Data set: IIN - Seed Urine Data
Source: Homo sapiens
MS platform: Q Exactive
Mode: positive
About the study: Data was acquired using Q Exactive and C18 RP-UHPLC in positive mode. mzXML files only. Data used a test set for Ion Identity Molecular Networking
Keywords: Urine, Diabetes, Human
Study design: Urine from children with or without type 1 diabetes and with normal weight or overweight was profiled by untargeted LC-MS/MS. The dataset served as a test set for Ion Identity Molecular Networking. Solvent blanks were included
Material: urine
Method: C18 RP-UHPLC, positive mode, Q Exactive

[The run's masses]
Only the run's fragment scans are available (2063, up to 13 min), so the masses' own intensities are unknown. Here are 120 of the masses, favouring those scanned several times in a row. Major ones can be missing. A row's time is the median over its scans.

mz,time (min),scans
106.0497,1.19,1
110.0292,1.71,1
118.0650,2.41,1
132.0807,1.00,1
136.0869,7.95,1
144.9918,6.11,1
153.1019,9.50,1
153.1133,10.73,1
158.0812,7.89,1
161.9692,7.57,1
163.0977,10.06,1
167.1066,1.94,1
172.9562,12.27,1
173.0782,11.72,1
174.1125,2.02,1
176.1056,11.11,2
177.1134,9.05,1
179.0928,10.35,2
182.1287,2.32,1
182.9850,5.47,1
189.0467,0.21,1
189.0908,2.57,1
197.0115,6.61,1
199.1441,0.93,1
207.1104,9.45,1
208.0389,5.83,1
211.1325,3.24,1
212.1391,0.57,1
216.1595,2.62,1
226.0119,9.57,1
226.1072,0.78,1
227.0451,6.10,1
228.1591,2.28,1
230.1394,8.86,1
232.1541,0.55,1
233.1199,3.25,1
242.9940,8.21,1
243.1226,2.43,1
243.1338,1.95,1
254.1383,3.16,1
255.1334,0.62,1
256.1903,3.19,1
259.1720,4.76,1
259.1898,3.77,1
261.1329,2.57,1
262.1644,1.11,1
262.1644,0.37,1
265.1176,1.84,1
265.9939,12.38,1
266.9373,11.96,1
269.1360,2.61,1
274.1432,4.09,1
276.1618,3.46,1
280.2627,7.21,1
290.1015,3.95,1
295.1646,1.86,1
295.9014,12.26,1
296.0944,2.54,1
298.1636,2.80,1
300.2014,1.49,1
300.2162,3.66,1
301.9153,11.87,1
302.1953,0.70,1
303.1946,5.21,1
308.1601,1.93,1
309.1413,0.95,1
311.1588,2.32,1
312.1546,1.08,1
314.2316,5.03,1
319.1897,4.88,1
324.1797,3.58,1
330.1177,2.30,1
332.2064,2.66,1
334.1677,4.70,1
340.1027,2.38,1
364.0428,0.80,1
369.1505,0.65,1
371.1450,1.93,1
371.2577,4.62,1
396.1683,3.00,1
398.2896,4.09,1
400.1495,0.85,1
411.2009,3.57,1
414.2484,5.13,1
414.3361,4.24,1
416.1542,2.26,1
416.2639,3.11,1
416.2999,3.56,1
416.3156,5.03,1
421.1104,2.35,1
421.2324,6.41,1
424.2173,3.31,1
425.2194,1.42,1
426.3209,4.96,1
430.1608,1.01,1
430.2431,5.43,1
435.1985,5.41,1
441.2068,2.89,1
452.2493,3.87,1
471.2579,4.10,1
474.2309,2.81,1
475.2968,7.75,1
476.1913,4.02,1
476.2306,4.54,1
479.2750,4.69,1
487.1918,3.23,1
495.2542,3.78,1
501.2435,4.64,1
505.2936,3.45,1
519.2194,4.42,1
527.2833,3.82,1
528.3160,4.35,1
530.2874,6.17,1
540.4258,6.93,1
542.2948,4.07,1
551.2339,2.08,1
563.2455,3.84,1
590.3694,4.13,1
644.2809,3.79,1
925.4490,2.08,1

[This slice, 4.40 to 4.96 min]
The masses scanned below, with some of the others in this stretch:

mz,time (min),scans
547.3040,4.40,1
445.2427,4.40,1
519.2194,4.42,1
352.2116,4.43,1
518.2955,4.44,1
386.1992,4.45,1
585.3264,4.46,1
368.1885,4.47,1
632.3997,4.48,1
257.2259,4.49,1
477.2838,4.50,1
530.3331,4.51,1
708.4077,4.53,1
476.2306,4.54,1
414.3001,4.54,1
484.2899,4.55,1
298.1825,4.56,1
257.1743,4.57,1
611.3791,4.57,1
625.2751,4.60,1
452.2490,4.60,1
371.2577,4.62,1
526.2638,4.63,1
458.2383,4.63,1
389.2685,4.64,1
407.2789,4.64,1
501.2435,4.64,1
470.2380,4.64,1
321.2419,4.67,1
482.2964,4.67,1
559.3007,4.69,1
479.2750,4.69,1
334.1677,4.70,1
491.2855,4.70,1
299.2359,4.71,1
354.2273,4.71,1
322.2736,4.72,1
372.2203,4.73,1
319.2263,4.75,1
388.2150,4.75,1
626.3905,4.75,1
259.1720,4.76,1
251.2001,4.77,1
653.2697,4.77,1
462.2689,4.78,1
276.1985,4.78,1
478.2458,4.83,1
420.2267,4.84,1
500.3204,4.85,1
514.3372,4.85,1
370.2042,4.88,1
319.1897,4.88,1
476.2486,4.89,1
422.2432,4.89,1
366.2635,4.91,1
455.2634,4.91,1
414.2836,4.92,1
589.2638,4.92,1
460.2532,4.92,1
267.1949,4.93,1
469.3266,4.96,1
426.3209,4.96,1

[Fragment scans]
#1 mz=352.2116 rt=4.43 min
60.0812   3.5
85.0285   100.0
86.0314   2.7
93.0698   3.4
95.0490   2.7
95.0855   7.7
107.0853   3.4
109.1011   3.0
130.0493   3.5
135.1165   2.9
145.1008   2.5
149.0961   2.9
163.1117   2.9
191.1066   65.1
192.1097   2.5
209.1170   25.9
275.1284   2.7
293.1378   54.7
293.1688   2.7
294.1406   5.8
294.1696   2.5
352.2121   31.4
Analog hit: Phenylpropionyl-carnitine | C[N+](C)(C)CC(CC(=O)O)OC(=O)CCc1ccccc1 | [M]+ | delta +58.0419 | +C3H6O. That gives C19H30NO5+. The link is tentative.
Peaks:
- 352.2121 C19H30NO5+ (precursor)
- 294.1696 C16H24NO4+
- 293.1378 C16H21O5+
- 191.1066 C12H15O2+
- 163.1117 C11H15O+
- 85.0285 C4H5O2+
- 60.0812 C3H10N+

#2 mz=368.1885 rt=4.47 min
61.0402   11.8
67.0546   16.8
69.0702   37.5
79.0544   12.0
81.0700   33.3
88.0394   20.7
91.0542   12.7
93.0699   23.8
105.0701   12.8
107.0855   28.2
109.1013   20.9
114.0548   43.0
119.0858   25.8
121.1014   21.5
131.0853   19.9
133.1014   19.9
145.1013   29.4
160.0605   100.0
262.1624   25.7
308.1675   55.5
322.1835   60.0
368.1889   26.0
Ion C19H30NO4S+, likely [M+H]+ of C19H29NO4S; structure open. (p = 0.73).
Peaks:
- 368.1889 C19H30NO4S+ (precursor)
- 322.1835 C18H28NO2S+
- 308.1675 C17H26NO2S+
- 262.1624 C16H24NS+
- 160.0605 C6H10NO4+
- 145.1013 C11H13+
- 133.1014 C10H13+
- 131.0853 C10H11+
- 121.1014 C9H13+
- 119.0858 C9H11+
- 114.0548 C5H8NO2+
- 109.1013 C8H13+
- 107.0855 C8H11+
- 105.0701 C8H9+
- 93.0699 C7H9+
- 91.0542 C7H7+
- 88.0394 C3H6NO2+
- 81.0700 C6H9+
- 79.0544 C6H7+
- 69.0702 C5H9+
- 67.0546 C5H7+

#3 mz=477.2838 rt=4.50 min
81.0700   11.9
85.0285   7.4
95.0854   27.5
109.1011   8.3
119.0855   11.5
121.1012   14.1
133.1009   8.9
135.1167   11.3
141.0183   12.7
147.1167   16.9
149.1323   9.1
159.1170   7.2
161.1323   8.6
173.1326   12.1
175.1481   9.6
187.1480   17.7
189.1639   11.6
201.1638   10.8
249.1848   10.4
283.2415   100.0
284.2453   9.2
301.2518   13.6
Tentative composition C27H41O7+. (p = 0.72).
Peaks:
- 301.2518 C21H33O+
- 283.2415 C21H31+
- 249.1848 C16H25O2+
- 201.1638 C15H21+
- 189.1639 C14H21+
- 187.1480 C14H19+
- 175.1481 C13H19+
- 173.1326 C13H17+
- 161.1323 C12H17+
- 159.1170 C12H15+
- 149.1323 C11H17+
- 147.1167 C11H15+
- 141.0183 C6H5O4+
- 135.1167 C10H15+
- 133.1009 C10H13+
- 121.1012 C9H13+
- 119.0855 C9H11+
- 109.1011 C8H13+
- 95.0854 C7H11+
- 85.0285 C4H5O2+
- 81.0700 C6H9+

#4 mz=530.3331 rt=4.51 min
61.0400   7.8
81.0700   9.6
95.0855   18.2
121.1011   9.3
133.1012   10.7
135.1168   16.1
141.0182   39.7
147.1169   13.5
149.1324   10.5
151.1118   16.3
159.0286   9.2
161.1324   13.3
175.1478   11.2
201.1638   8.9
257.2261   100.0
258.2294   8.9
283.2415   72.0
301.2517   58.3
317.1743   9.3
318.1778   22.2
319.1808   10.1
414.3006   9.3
Ion C27H48NO9+, likely [M+NH4]+ of C27H44O9; structure open. (p = 0.94). Class: Steroids and steroid derivatives.
Peaks:
- 414.3006 C26H40NO3+
- 301.2517 C21H33O+
- 283.2415 C21H31+
- 257.2261 C19H29+
- 201.1638 C15H21+
- 175.1478 C13H19+
- 161.1324 C12H17+
- 159.0286 C6H7O5+
- 151.1118 C10H15O+
- 149.1324 C11H17+
- 147.1169 C11H15+
- 141.0182 C6H5O4+
- 135.1168 C10H15+
- 133.1012 C10H13+
- 121.1011 C9H13+
- 95.0855 C7H11+
- 81.0700 C6H9+
Structure candidates for C27H44O9 [M+NH4]+, most likely first:
- Pregnanetriol 3a-O-b-glucuronide, CC(O)C1(O)CCC2C3CCC4CC(OC5OC(C(=O)O)C(O)C(O)C5O)CCC4(C)C3CCC21C, p=0.14
- CC12CCC(O)CC1CCC1C2CCC2(C)C(C(CO)OC3OC(C(=O)O)C(O)C(O)C3O)CCC12, p=0.04
- none of these, p=0.82

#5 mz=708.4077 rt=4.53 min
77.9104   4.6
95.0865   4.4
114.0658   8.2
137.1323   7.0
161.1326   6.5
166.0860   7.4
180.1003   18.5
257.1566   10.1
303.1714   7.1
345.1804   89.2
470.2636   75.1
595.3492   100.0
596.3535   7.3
Small ions: 161.1326 C12H17+, 137.1323 C10H17+, 114.0658 C4H8N3O+.

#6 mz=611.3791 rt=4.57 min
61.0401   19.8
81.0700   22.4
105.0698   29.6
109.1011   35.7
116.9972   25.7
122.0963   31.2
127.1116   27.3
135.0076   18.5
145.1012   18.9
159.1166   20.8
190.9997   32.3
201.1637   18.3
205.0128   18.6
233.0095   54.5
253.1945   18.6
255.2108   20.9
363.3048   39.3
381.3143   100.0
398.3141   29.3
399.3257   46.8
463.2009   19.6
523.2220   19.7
Tentative composition C33H55O10+. (p = 0.76). Class: Steroids and steroid derivatives.
Peaks:
- 399.3257 C27H43O2+
- 381.3143 C27H41O+
- 255.2108 C19H27+
- 253.1945 C19H25+
- 201.1637 C15H21+
- 159.1166 C12H15+
- 145.1012 C11H13+
- 127.1116 C8H15O+
- 109.1011 C8H13+
- 105.0698 C8H9+
- 81.0700 C6H9+

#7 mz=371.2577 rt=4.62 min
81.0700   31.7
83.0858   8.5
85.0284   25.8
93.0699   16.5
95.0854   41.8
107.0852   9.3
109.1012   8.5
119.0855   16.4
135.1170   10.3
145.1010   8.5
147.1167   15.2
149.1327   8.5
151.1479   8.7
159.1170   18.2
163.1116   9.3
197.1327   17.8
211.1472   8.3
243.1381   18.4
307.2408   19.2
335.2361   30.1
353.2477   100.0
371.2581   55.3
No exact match. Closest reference: Deoxycholic acid, CC(CCC(=O)O)C1CCC2C3CCC4CC(O)CCC4(C)C3CC(O)C12C ([M+H-H2O]+ 375.2894), shifted by -4.0313 (-H4). Ion formula C24H35O3+. The formula is firmer than the structure.
Peaks:
- 371.2581 C24H35O3+ (precursor)
- 353.2477 C24H33O2+
- 335.2361 C24H31O+
- 307.2408 C23H31+
- 211.1472 C16H19+
- 197.1327 C15H17+
- 159.1170 C12H15+
- 149.1327 C11H17+
- 147.1167 C11H15+
- 145.1010 C11H13+
- 135.1170 C10H15+
- 119.0855 C9H11+
- 109.1012 C8H13+
- 107.0852 C8H11+
- 95.0854 C7H11+
- 93.0699 C7H9+
- 83.0858 C6H11+
- 81.0700 C6H9+

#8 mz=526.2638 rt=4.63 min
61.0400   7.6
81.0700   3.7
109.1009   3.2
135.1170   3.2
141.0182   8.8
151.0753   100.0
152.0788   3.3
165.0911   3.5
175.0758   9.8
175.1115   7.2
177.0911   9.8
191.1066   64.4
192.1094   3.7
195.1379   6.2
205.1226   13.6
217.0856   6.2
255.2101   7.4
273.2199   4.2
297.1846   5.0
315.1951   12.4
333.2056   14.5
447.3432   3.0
Ion C26H40NO10+, likely [M+NH4]+ of C26H36O10; structure open. (p = 0.98). Class: Organooxygen compounds.
Peaks:
- 333.2056 C20H29O4+
- 315.1951 C20H27O3+
- 297.1846 C20H25O2+
- 255.2101 C19H27+
- 217.0856 C13H13O3+
- 205.1226 C13H17O2+
- 195.1379 C12H19O2+
- 191.1066 C12H15O2+
- 177.0911 C11H13O2+
- 175.1115 C12H15O+
- 175.0758 C11H11O2+
- 151.0753 C9H11O2+
- 141.0182 C6H5O4+

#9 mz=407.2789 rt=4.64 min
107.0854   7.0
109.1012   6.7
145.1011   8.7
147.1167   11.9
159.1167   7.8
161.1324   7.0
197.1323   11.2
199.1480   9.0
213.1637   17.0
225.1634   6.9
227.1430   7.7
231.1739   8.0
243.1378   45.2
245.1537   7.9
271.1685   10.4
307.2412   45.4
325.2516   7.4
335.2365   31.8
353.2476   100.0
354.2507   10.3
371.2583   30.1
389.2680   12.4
[M+H]+ of 3-alpha-7-beta-12-keto (C24H38O5); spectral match. C1(O)CC2CC(O)CCC2(C)C2CC(=O)C3(C)C(C(C)CCC(=O)O)CCC3C12. Compound class: Steroids and steroid derivatives.
Peaks:
- 389.2680 C24H37O4+
- 371.2583 C24H35O3+
- 353.2476 C24H33O2+
- 335.2365 C24H31O+
- 325.2516 C23H33O+
- 307.2412 C23H31+
- 245.1537 C16H21O2+
- 231.1739 C16H23O+
- 213.1637 C16H21+
- 199.1480 C15H19+
- 197.1323 C15H17+
- 161.1324 C12H17+
- 159.1167 C12H15+
- 147.1167 C11H15+
- 145.1011 C11H13+
- 109.1012 C8H13+
- 107.0854 C8H11+

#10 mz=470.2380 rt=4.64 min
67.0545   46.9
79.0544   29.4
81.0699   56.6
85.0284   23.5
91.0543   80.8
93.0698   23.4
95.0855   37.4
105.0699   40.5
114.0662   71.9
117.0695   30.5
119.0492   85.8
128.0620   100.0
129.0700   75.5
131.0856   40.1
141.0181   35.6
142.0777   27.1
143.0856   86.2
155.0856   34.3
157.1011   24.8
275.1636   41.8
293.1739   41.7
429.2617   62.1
Ion C23H36NO9+, likely [M+NH4]+ of C23H32O9; structure open. (p = 1.00). Class: Fatty Acyls.
Peaks:
- 293.1739 C17H25O4+
- 275.1636 C17H23O3+
- 157.1011 C12H13+
- 155.0856 C12H11+
- 143.0856 C11H11+
- 142.0777 C11H10+•
- 141.0181 C6H5O4+
- 131.0856 C10H11+
- 129.0700 C10H9+
- 128.0620 C10H8+•
- 119.0492 C8H7O+
- 117.0695 C9H9+
- 105.0699 C8H9+
- 95.0855 C7H11+
- 93.0698 C7H9+
- 91.0543 C7H7+
- 85.0284 C4H5O2+
- 81.0699 C6H9+
- 79.0544 C6H7+
- 67.0545 C5H7+

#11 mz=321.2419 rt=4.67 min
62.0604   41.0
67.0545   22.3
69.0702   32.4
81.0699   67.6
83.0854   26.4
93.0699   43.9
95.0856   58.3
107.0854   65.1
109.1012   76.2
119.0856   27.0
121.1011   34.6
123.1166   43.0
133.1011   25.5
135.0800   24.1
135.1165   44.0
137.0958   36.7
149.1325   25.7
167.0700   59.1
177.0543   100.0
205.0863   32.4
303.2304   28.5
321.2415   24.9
Composition C20H33O3+; not identified further. (p = 1.00).
Peaks:
- 321.2415 C20H33O3+ (precursor)
- 167.0700 C9H11O3+
- 149.1325 C11H17+
- 137.0958 C9H13O+
- 135.1165 C10H15+
- 135.0800 C9H11O+
- 133.1011 C10H13+
- 123.1166 C9H15+
- 121.1011 C9H13+
- 119.0856 C9H11+
- 109.1012 C8H13+
- 107.0854 C8H11+
- 95.0856 C7H11+
- 93.0699 C7H9+
- 83.0854 C6H11+
- 81.0699 C6H9+
- 69.0702 C5H9+
- 67.0545 C5H7+

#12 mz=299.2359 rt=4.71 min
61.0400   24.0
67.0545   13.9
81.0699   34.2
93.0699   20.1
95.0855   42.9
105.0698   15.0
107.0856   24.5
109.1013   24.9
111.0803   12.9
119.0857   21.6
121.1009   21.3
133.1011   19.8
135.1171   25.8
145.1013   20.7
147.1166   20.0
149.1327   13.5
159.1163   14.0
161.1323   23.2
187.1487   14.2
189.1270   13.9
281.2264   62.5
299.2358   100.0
Composition C21H31O+; not identified further. (p = 1.00). Class: Steroids and steroid derivatives.
Peaks:
- 299.2358 C21H31O+ (precursor)
- 281.2264 C21H29+
- 189.1270 C13H17O+
- 187.1487 C14H19+
- 161.1323 C12H17+
- 159.1163 C12H15+
- 149.1327 C11H17+
- 147.1166 C11H15+
- 145.1013 C11H13+
- 135.1171 C10H15+
- 133.1011 C10H13+
- 121.1009 C9H13+
- 119.0857 C9H11+
- 111.0803 C7H11O+
- 109.1013 C8H13+
- 107.0856 C8H11+
- 105.0698 C8H9+
- 95.0855 C7H11+
- 93.0699 C7H9+
- 81.0699 C6H9+
- 67.0545 C5H7+

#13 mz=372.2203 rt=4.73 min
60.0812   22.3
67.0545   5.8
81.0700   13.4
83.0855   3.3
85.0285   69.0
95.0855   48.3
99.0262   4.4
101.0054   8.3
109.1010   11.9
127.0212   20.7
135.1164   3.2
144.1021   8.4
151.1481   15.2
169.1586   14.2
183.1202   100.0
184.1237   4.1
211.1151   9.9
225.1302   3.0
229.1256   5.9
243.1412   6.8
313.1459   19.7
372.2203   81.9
Candidate ion formulas, none certain: C19H34NO4S+, score 0.86. The first would be C19H33NO4S as [M+H]+. Under C19H34NO4S+: assigned product ions: 313.1459 C16H25O4S+, 243.1412 C13H23O2S+, 229.1256 C12H21O2S+, 211.1151 C12H19OS+, 183.1202 C11H19S+, 169.1586 C11H21O+, 151.1481 C11H19+, 144.1021 C7H14NO2+, 127.0212 C6H7OS+, 109.1010 C8H13+, 101.0054 C4H5OS+, 99.0262 C5H7S+, 95.0855 C7H11+, 85.0285 C4H5O2+, 81.0700 C6H9+, 67.0545 C5H7+, 60.0812 C3H10N+.

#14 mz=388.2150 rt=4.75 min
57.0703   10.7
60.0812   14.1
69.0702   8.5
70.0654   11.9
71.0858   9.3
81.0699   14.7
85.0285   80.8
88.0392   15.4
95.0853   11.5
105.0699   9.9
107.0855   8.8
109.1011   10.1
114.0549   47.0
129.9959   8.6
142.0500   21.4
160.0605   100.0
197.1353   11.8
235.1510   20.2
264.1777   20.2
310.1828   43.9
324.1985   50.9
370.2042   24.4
Tentative composition C19H34NO5S+. This ion alone may not settle the call. (p = 0.75).
Peaks:
- 370.2042 C19H32NO4S+
- 324.1985 C18H30NO2S+
- 310.1828 C17H28NO2S+
- 264.1777 C16H26NS+
- 235.1510 C15H23S+
- 197.1353 C12H21S+
- 160.0605 C6H10NO4+
- 142.0500 C6H8NO3+
- 129.9959 C4H4NO2S+
- 114.0549 C5H8NO2+
- 109.1011 C8H13+
- 107.0855 C8H11+
- 105.0699 C8H9+
- 95.0853 C7H11+
- 88.0392 C3H6NO2+
- 85.0285 C4H5O2+
- 81.0699 C6H9+
- 71.0858 C5H11+
- 70.0654 C4H8N+
- 69.0702 C5H9+
- 60.0812 C3H10N+
- 57.0703 C4H9+

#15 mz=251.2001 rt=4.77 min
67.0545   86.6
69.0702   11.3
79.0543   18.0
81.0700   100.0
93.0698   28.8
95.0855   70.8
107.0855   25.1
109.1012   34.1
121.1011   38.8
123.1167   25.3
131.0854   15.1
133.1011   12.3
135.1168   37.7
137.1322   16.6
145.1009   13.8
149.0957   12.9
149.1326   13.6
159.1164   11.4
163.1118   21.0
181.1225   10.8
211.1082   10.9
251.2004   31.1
Composition C16H27O2+; not identified further. (p = 1.00).
Peaks:
- 251.2004 C16H27O2+ (precursor)
- 181.1225 C11H17O2+
- 163.1118 C11H15O+
- 149.1326 C11H17+
- 149.0957 C10H13O+
- 137.1322 C10H17+
- 135.1168 C10H15+
- 133.1011 C10H13+
- 131.0854 C10H11+
- 123.1167 C9H15+
- 121.1011 C9H13+
- 109.1012 C8H13+
- 107.0855 C8H11+
- 95.0855 C7H11+
- 93.0698 C7H9+
- 81.0700 C6H9+
- 79.0543 C6H7+
- 69.0702 C5H9+
- 67.0545 C5H7+

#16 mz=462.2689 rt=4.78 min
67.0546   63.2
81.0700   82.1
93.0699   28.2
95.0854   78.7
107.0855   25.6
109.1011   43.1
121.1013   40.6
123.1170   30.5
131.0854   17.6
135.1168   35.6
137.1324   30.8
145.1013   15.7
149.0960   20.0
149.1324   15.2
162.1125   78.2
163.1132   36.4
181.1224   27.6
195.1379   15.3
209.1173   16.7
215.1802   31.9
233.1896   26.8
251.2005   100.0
Composition C22H40NO9+; not identified further. (p = 0.93).
Peaks:
- 251.2005 C16H27O2+
- 233.1896 C16H25O+
- 215.1802 C16H23+
- 209.1173 C12H17O3+
- 195.1379 C12H19O2+
- 181.1224 C11H17O2+
- 162.1125 C7H16NO3+
- 149.1324 C11H17+
- 149.0960 C10H13O+
- 145.1013 C11H13+
- 137.1324 C10H17+
- 135.1168 C10H15+
- 131.0854 C10H11+
- 123.1170 C9H15+
- 121.1013 C9H13+
- 109.1011 C8H13+
- 107.0855 C8H11+
- 95.0854 C7H11+
- 93.0699 C7H9+
- 81.0700 C6H9+
- 67.0546 C5H7+

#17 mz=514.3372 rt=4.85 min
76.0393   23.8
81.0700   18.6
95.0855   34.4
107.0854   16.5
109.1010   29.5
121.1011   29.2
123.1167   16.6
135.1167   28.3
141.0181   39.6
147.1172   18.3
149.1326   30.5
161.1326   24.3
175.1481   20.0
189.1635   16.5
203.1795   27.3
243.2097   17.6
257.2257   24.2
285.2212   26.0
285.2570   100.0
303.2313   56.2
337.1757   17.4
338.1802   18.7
Composition C27H48NO8+; not identified further. (p = 1.00). Class: Steroids and steroid derivatives.
Peaks:
- 338.1802 C14H28NO8+
- 303.2313 C20H31O2+
- 285.2570 C21H33+
- 257.2257 C19H29+
- 243.2097 C18H27+
- 203.1795 C15H23+
- 189.1635 C14H21+
- 175.1481 C13H19+
- 161.1326 C12H17+
- 149.1326 C11H17+
- 147.1172 C11H15+
- 141.0181 C6H5O4+
- 135.1167 C10H15+
- 123.1167 C9H15+
- 121.1011 C9H13+
- 109.1010 C8H13+
- 107.0854 C8H11+
- 95.0855 C7H11+
- 81.0700 C6H9+

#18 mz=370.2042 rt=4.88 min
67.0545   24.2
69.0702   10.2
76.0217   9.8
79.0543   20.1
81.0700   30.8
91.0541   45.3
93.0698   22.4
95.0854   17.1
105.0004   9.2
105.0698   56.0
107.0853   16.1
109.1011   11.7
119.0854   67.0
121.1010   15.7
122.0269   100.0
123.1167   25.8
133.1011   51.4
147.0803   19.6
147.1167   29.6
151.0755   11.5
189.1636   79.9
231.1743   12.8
Ion C19H32NO4S+, likely [M+H]+ of C19H31NO4S; structure open. (p = 0.92).
Peaks:
- 231.1743 C16H23O+
- 189.1636 C14H21+
- 151.0755 C9H11O2+
- 147.1167 C11H15+
- 147.0803 C10H11O+
- 133.1011 C10H13+
- 123.1167 C9H15+
- 122.0269 C3H8NO2S+
- 121.1010 C9H13+
- 119.0854 C9H11+
- 109.1011 C8H13+
- 107.0853 C8H11+
- 105.0698 C8H9+
- 105.0004 C3H5O2S+
- 95.0854 C7H11+
- 93.0698 C7H9+
- 91.0541 C7H7+
- 81.0700 C6H9+
- 79.0543 C6H7+
- 76.0217 C2H6NS+
- 69.0702 C5H9+
- 67.0545 C5H7+
Structure candidates for C19H31NO4S [M+H]+, most likely first:
- CCCCCCCC=CC=CC=CC(CC(=O)O)SCC(N)C(=O)O (in silico), p=0.14
- none of these, p=0.86

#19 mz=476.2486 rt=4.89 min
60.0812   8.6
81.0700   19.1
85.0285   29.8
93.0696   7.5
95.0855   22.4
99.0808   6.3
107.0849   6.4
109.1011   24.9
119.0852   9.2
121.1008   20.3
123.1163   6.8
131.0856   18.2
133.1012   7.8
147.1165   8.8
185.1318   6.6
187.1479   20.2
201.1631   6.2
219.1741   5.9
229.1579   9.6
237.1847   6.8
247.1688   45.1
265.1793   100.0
Ion C22H38NO10+, likely [M+NH4]+ of C22H34O10; structure open. (p = 0.94).
Peaks:
- 265.1793 C16H25O3+
- 247.1688 C16H23O2+
- 237.1847 C15H25O2+
- 229.1579 C16H21O+
- 219.1741 C15H23O+
- 201.1631 C15H21+
- 187.1479 C14H19+
- 185.1318 C14H17+
- 147.1165 C11H15+
- 133.1012 C10H13+
- 131.0856 C10H11+
- 123.1163 C9H15+
- 121.1008 C9H13+
- 119.0852 C9H11+
- 109.1011 C8H13+
- 107.0849 C8H11+
- 99.0808 C6H11O+
- 95.0855 C7H11+
- 93.0696 C7H9+
- 85.0285 C4H5O2+
- 81.0700 C6H9+

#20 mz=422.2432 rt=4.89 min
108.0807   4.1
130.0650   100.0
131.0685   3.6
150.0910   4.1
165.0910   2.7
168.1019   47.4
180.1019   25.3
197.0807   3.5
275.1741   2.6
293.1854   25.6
Ion C25H32N3O3+, likely [M+H]+ of C25H31N3O3; structure open. (p = 0.90).
Peaks:
- 293.1854 C16H25N2O3+
- 180.1019 C10H14NO2+
- 168.1019 C9H14NO2+
- 150.0910 C9H12NO+
- 130.0650 C9H8N+
- 108.0807 C7H10N+

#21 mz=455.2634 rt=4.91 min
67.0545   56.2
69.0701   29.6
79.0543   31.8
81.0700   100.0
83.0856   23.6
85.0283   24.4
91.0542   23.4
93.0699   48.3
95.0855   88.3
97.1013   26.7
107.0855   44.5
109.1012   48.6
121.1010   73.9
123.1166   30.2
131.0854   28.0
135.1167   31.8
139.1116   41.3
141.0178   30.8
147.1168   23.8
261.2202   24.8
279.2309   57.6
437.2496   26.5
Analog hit: FA 18:3 | [M+H]+ | delta +176.0321 | +C6H8O6. Ion C24H39O8+, neutral C24H38O8. Treat the relationship as a lead only.
Peaks:
- 279.2309 C18H31O2+
- 261.2202 C18H29O+
- 147.1168 C11H15+
- 135.1167 C10H15+
- 131.0854 C10H11+
- 123.1166 C9H15+
- 121.1010 C9H13+
- 109.1012 C8H13+
- 107.0855 C8H11+
- 97.1013 C7H13+
- 95.0855 C7H11+
- 93.0699 C7H9+
- 91.0542 C7H7+
- 83.0856 C6H11+
- 81.0700 C6H9+
- 79.0543 C6H7+
- 69.0701 C5H9+
- 67.0545 C5H7+

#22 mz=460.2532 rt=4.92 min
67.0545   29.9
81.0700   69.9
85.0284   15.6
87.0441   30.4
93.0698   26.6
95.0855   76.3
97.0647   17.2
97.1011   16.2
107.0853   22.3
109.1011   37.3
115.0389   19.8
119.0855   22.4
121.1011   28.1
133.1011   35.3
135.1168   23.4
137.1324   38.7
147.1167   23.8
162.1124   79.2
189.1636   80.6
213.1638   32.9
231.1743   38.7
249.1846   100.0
Composition C22H38NO9+; not identified further. (p = 0.97).
Peaks:
- 249.1846 C16H25O2+
- 231.1743 C16H23O+
- 213.1638 C16H21+
- 189.1636 C14H21+
- 162.1124 C7H16NO3+
- 147.1167 C11H15+
- 137.1324 C10H17+
- 135.1168 C10H15+
- 133.1011 C10H13+
- 121.1011 C9H13+
- 119.0855 C9H11+
- 115.0389 C5H7O3+
- 109.1011 C8H13+
- 107.0853 C8H11+
- 97.1011 C7H13+
- 97.0647 C6H9O+
- 95.0855 C7H11+
- 93.0698 C7H9+
- 87.0441 C4H7O2+
- 85.0284 C4H5O2+
- 81.0700 C6H9+
- 67.0545 C5H7+

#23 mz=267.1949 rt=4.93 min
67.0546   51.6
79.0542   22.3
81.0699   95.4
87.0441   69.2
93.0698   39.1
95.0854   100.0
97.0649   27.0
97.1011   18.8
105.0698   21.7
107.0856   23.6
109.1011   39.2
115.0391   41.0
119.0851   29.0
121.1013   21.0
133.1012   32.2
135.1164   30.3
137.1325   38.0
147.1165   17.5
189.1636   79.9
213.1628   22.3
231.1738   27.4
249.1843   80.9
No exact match. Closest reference: FA 17:2;O ([M+H-H2O]+ 265.2162), shifted by +1.9793 (+O -CH2). Ion formula C16H27O3+. The link is tentative.
Peaks:
- 231.1738 C16H23O+
- 147.1165 C11H15+
- 137.1325 C10H17+
- 135.1164 C10H15+
- 133.1012 C10H13+
- 121.1013 C9H13+
- 119.0851 C9H11+
- 109.1011 C8H13+
- 107.0856 C8H11+
- 105.0698 C8H9+
- 97.1011 C7H13+
- 97.0649 C6H9O+
- 95.0854 C7H11+
- 93.0698 C7H9+
- 87.0441 C4H7O2+
- 81.0699 C6H9+
- 79.0542 C6H7+
- 67.0546 C5H7+

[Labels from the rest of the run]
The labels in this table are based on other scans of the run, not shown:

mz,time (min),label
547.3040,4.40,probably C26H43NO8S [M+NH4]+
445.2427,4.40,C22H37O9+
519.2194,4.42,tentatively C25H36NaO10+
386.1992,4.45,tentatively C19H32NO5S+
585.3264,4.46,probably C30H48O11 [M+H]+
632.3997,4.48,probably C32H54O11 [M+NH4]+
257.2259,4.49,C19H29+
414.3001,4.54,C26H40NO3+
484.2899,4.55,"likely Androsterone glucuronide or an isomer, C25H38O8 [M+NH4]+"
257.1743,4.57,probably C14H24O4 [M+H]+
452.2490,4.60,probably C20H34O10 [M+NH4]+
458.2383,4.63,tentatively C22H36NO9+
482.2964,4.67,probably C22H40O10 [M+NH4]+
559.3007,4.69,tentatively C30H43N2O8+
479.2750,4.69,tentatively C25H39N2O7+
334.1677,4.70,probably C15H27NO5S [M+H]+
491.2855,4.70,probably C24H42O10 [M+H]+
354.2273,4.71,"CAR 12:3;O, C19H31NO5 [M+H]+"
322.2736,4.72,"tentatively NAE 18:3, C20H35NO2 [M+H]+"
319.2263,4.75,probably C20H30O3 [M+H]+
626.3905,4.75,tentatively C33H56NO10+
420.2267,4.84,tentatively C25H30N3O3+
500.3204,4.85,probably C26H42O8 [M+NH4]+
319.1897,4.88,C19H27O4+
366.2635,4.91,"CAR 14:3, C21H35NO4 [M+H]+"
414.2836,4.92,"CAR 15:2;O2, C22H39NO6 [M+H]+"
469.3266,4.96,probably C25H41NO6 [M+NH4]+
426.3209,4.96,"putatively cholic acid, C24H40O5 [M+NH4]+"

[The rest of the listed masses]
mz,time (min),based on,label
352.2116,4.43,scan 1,C19H30NO5+
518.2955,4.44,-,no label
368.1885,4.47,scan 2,probably C19H29NO4S [M+H]+
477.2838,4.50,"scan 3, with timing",probably [M+H-2H2O]+ of the molecule that gives 530.3331 (C27H44O9)
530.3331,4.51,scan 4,probably C27H44O9 [M+NH4]+
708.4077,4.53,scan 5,no label
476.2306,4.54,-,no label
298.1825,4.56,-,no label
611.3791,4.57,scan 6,tentatively C33H55O10+
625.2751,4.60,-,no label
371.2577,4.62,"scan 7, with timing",probably [M+H-2H2O]+ of the molecule that gives 407.2789 (putatively 3-alpha-7-beta-12-keto)
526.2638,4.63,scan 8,probably C26H36O10 [M+NH4]+
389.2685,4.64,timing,probably [M+H-H2O]+ of the molecule that gives 407.2789 (putatively 3-alpha-7-beta-12-keto)
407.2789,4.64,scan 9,"putatively 3-alpha-7-beta-12-keto, C24H38O5 [M+H]+"
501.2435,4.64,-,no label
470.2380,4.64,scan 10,probably C23H32O9 [M+NH4]+
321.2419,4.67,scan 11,C20H33O3+
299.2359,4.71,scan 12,C21H31O+
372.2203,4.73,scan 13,no label
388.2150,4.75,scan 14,tentatively C19H34NO5S+
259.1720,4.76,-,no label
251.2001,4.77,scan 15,C16H27O2+
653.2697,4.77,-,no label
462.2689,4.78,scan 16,C22H40NO9+
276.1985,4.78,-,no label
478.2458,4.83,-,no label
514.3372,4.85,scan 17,C27H48NO8+
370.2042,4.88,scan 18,probably C19H31NO4S [M+H]+
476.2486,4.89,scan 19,probably C22H34O10 [M+NH4]+
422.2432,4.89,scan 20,probably C25H31N3O3 [M+H]+
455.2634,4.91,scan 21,probably C24H38O8 [M+H]+
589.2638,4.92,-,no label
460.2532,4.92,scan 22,C22H38NO9+
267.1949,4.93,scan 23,C16H27O3+

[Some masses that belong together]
- At 4.51 min, 2 masses probably come from one molecule, C27H44O9: 530.3331 [M+NH4]+ and 477.2838 [M+H-2H2O]+.
- At 4.64 min, 3 masses probably come from one molecule, putatively 3-alpha-7-beta-12-keto (C24H38O5): 407.2789 [M+H]+, 389.2685 [M+H-H2O]+ and 371.2577 [M+H-2H2O]+.